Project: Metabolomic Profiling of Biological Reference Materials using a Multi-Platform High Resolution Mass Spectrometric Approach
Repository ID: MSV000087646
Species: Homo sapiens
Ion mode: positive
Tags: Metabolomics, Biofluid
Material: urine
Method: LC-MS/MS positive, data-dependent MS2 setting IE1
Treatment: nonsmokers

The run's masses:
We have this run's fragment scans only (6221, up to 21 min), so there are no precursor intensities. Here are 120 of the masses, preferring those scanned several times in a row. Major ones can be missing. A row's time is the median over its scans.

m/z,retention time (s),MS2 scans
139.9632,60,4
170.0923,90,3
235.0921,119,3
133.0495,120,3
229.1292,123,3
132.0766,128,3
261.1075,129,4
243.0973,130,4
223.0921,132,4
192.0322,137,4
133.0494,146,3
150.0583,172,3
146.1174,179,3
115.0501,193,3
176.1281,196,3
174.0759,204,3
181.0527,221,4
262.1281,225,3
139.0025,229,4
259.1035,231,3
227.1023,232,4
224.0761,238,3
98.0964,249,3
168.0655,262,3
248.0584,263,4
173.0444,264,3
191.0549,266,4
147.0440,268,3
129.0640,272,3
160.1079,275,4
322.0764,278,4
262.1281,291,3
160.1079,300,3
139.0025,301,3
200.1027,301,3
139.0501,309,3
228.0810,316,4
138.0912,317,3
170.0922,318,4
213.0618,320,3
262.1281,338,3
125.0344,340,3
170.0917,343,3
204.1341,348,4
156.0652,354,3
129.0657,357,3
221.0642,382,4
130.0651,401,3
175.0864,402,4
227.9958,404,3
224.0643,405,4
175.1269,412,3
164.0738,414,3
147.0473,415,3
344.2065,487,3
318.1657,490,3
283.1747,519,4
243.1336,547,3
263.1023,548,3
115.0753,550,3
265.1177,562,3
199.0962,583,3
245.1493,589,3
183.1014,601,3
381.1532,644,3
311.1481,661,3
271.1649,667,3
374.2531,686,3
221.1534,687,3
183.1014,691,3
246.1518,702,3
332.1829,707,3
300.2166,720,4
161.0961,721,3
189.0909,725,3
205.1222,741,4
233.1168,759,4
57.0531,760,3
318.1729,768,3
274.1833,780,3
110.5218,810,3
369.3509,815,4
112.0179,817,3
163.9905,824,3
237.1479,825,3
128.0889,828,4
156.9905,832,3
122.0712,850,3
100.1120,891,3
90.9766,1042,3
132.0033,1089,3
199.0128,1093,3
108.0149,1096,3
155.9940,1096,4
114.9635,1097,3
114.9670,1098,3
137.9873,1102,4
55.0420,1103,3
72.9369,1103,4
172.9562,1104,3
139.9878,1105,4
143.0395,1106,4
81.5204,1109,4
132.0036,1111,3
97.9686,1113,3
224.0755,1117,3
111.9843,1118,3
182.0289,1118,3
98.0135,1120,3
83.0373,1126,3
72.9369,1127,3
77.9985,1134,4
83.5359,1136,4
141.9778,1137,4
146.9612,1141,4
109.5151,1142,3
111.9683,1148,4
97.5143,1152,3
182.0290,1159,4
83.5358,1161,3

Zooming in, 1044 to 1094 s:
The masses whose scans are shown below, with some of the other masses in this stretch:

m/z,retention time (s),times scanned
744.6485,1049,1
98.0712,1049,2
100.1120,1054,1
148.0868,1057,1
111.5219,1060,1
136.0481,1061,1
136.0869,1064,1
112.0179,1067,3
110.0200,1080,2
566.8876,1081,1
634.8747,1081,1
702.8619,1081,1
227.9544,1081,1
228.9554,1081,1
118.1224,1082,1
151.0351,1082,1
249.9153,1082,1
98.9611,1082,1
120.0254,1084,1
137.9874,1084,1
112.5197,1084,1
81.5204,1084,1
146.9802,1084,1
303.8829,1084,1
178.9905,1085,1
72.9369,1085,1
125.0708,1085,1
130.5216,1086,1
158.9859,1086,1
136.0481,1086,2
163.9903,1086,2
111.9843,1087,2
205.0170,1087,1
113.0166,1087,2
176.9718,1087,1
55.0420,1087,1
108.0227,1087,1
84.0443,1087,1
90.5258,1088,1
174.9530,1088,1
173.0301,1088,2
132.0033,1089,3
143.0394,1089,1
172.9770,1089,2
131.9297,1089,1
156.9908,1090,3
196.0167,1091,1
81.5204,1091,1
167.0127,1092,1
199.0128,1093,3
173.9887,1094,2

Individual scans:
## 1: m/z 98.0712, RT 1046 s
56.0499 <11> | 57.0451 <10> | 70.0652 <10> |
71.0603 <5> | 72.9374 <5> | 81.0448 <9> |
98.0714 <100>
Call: Composition C4H8N3+; not identified further. Confidence 1.00.
Annotated peaks:
56.0499 = C3H6N+ (loss of CH2N2)
57.0451 = C2H5N2+ (loss of C2H3N)
71.0603 = C3H7N2+ (loss of HCN)
81.0448 = C4H5N2+ (loss of NH3)
98.0714 = C4H8N3+ (precursor)

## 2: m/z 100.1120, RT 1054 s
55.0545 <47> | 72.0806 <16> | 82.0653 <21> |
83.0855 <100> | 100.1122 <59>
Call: C6H14N+; most likely C6H13N as [M+H]+. No structure assigned. Confidence 0.87. Likely class: Organonitrogen compounds.
Ranked candidates for C6H13N [M+H]+:
Cyclohexylamine, NC1CCCCC1 (12%)
2,2,3,3-tetramethylaziridine, CC1(C)NC1(C)C (4%)
other (84%)
Annotated peaks:
55.0545 = C4H7+ (loss of C2H7N)
72.0806 = C4H10N+ (loss of C2H4)
83.0855 = C6H11+ (loss of NH3)
100.1122 = C6H14N+ (precursor)

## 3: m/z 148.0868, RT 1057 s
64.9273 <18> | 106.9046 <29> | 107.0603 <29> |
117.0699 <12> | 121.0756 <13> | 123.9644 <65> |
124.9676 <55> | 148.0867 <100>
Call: Likely inorganic or metal-containing ion. Confidence 0.80.

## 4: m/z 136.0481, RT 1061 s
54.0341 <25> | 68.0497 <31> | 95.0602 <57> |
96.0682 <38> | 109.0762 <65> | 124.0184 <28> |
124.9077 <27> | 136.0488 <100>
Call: Composition C4H7N3NaO+; not identified further. This ion alone may not settle the call.

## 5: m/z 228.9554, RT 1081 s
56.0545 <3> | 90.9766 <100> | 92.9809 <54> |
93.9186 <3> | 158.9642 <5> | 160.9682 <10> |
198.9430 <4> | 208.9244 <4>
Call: Likely inorganic or metal-containing ion. Confidence 0.80.

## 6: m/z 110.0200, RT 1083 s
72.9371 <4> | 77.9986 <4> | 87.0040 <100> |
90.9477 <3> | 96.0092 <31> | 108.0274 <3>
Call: Likely inorganic or metal-containing ion. Confidence 0.92.

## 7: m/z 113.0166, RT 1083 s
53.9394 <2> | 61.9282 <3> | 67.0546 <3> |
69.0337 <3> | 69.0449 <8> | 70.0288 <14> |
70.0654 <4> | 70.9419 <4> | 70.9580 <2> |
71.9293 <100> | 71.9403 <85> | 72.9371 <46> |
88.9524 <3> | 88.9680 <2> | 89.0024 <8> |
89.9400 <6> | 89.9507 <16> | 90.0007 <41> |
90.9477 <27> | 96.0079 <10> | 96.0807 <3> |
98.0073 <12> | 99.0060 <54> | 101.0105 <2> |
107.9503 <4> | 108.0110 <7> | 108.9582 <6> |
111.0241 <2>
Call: Unassigned.

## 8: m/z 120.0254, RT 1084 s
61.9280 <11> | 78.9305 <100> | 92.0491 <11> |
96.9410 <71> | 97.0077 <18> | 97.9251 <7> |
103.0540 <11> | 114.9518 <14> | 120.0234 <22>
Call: Likely inorganic or metal-containing ion. This scan alone may not settle the call. Confidence 0.78.

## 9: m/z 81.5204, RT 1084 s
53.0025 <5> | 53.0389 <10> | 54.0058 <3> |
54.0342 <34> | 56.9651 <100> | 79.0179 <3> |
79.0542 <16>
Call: Unassigned.

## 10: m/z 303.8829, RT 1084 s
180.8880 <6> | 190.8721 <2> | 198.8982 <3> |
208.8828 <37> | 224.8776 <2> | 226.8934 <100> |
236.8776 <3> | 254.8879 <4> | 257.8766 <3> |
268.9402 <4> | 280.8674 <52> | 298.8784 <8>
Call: Likely inorganic or metal-containing ion. Confidence 0.80.

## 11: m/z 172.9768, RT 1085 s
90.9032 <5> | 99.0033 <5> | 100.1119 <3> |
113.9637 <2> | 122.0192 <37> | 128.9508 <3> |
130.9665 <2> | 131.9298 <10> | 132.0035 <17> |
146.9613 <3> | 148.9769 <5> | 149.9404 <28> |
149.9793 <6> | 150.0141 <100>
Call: Likely inorganic or metal-containing ion. Confidence 0.80.

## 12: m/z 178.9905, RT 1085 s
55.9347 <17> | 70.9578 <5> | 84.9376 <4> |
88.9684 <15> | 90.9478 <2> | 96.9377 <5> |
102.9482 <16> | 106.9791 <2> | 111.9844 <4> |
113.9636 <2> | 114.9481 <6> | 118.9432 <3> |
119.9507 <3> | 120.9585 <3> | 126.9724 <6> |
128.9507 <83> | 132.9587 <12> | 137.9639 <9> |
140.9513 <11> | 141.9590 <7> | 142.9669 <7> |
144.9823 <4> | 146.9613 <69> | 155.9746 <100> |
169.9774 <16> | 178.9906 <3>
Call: Likely inorganic or metal-containing ion. Confidence 0.80.

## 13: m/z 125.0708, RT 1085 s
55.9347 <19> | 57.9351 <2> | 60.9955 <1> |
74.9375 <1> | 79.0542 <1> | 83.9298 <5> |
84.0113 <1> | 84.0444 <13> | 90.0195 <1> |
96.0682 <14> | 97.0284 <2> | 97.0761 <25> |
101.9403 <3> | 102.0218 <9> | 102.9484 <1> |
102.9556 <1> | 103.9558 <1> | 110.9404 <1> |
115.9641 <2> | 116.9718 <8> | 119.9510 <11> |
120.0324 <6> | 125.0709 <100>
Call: Composition C6H9N2O+; not identified further.

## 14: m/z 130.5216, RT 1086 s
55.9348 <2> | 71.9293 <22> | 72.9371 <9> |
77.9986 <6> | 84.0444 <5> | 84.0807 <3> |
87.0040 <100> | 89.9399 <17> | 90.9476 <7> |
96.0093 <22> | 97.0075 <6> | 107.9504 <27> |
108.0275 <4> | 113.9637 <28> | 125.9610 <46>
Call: Likely inorganic or metal-containing ion. This scan alone may not settle the call. Confidence 0.78.

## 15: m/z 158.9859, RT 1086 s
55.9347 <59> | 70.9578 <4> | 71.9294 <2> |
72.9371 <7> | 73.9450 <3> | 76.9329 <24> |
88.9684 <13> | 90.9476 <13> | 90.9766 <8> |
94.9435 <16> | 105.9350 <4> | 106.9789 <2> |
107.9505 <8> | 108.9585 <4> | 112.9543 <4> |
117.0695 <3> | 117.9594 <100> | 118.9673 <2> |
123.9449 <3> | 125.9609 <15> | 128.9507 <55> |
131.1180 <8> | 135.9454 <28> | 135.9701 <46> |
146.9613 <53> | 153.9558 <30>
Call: Likely inorganic or metal-containing ion. Confidence 0.80.

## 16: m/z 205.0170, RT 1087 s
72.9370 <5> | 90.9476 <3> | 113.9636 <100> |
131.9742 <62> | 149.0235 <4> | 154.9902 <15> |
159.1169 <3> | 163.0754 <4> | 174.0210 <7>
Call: Likely inorganic or metal-containing ion. Confidence 0.80.

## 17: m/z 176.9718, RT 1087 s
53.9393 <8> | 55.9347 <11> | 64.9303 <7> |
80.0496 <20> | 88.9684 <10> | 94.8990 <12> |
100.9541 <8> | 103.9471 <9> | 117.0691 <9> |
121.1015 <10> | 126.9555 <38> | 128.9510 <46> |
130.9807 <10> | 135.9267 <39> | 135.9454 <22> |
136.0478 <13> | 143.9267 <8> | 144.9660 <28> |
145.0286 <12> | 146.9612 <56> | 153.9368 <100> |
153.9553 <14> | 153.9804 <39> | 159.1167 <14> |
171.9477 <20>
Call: Likely inorganic or metal-containing ion. Confidence 0.80.

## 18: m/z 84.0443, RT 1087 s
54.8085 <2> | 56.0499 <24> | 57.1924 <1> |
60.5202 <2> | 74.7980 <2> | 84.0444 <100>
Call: C4H6NO+; most likely C4H5NO as [M+H]+. No structure assigned. This scan alone may not settle the call. Confidence 0.80.
Annotated peaks:
56.0499 = C3H6N+ (loss of CO)
84.0444 = C4H6NO+ (precursor)

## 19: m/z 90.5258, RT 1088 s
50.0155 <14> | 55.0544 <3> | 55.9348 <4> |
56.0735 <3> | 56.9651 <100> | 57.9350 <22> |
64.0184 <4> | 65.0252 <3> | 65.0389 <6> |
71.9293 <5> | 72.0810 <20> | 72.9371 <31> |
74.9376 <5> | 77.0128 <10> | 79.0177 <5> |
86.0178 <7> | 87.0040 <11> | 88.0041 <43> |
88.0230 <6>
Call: Unassigned.

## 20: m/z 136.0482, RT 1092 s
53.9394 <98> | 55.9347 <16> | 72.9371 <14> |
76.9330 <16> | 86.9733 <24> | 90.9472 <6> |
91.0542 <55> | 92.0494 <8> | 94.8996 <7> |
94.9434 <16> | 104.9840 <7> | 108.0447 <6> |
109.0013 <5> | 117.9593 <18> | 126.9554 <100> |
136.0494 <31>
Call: Unknown.

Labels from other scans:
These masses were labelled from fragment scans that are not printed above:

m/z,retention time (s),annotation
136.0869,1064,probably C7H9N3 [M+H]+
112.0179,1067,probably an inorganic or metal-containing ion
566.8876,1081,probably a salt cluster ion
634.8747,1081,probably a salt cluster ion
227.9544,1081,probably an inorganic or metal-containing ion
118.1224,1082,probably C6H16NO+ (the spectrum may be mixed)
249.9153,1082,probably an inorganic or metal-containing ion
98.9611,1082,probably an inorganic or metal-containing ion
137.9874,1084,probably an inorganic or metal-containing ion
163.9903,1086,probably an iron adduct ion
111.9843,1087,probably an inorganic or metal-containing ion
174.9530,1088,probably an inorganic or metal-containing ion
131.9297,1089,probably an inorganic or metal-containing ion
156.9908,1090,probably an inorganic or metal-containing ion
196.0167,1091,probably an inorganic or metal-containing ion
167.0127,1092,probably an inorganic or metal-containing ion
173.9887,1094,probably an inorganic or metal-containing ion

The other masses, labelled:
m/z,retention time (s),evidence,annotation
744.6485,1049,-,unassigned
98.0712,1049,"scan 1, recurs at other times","C4H8N3+ (perhaps background, or a peak's tail)"
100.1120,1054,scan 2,probably C6H13N [M+H]+
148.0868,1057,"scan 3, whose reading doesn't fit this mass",unassigned
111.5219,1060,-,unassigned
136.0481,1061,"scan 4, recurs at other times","probably C4H7N3NaO+ (perhaps background, or a peak's tail)"
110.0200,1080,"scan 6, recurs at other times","probably an inorganic or metal-containing ion (perhaps background, or a peak's tail)"
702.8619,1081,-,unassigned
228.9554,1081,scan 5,probably an inorganic or metal-containing ion
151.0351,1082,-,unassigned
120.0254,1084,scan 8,probably an inorganic or metal-containing ion
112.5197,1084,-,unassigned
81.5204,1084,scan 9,unassigned
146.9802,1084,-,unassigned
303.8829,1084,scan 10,probably an inorganic or metal-containing ion
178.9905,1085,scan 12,probably an inorganic or metal-containing ion
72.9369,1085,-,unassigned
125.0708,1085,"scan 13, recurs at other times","probably C6H9N2O+ (perhaps background, or a peak's tail)"
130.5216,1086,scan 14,probably an inorganic or metal-containing ion
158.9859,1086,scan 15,probably an inorganic or metal-containing ion
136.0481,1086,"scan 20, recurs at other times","unassigned (perhaps background, or a peak's tail)"
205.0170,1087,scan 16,probably an inorganic or metal-containing ion
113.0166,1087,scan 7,unassigned
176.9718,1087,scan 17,probably an inorganic or metal-containing ion
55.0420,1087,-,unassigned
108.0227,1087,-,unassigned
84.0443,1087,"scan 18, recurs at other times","probably C4H5NO [M+H]+ (perhaps background, or a peak's tail)"
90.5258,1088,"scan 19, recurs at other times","unassigned (perhaps background, or a peak's tail)"
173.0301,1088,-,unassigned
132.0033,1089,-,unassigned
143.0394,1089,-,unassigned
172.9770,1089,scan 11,probably an inorganic or metal-containing ion
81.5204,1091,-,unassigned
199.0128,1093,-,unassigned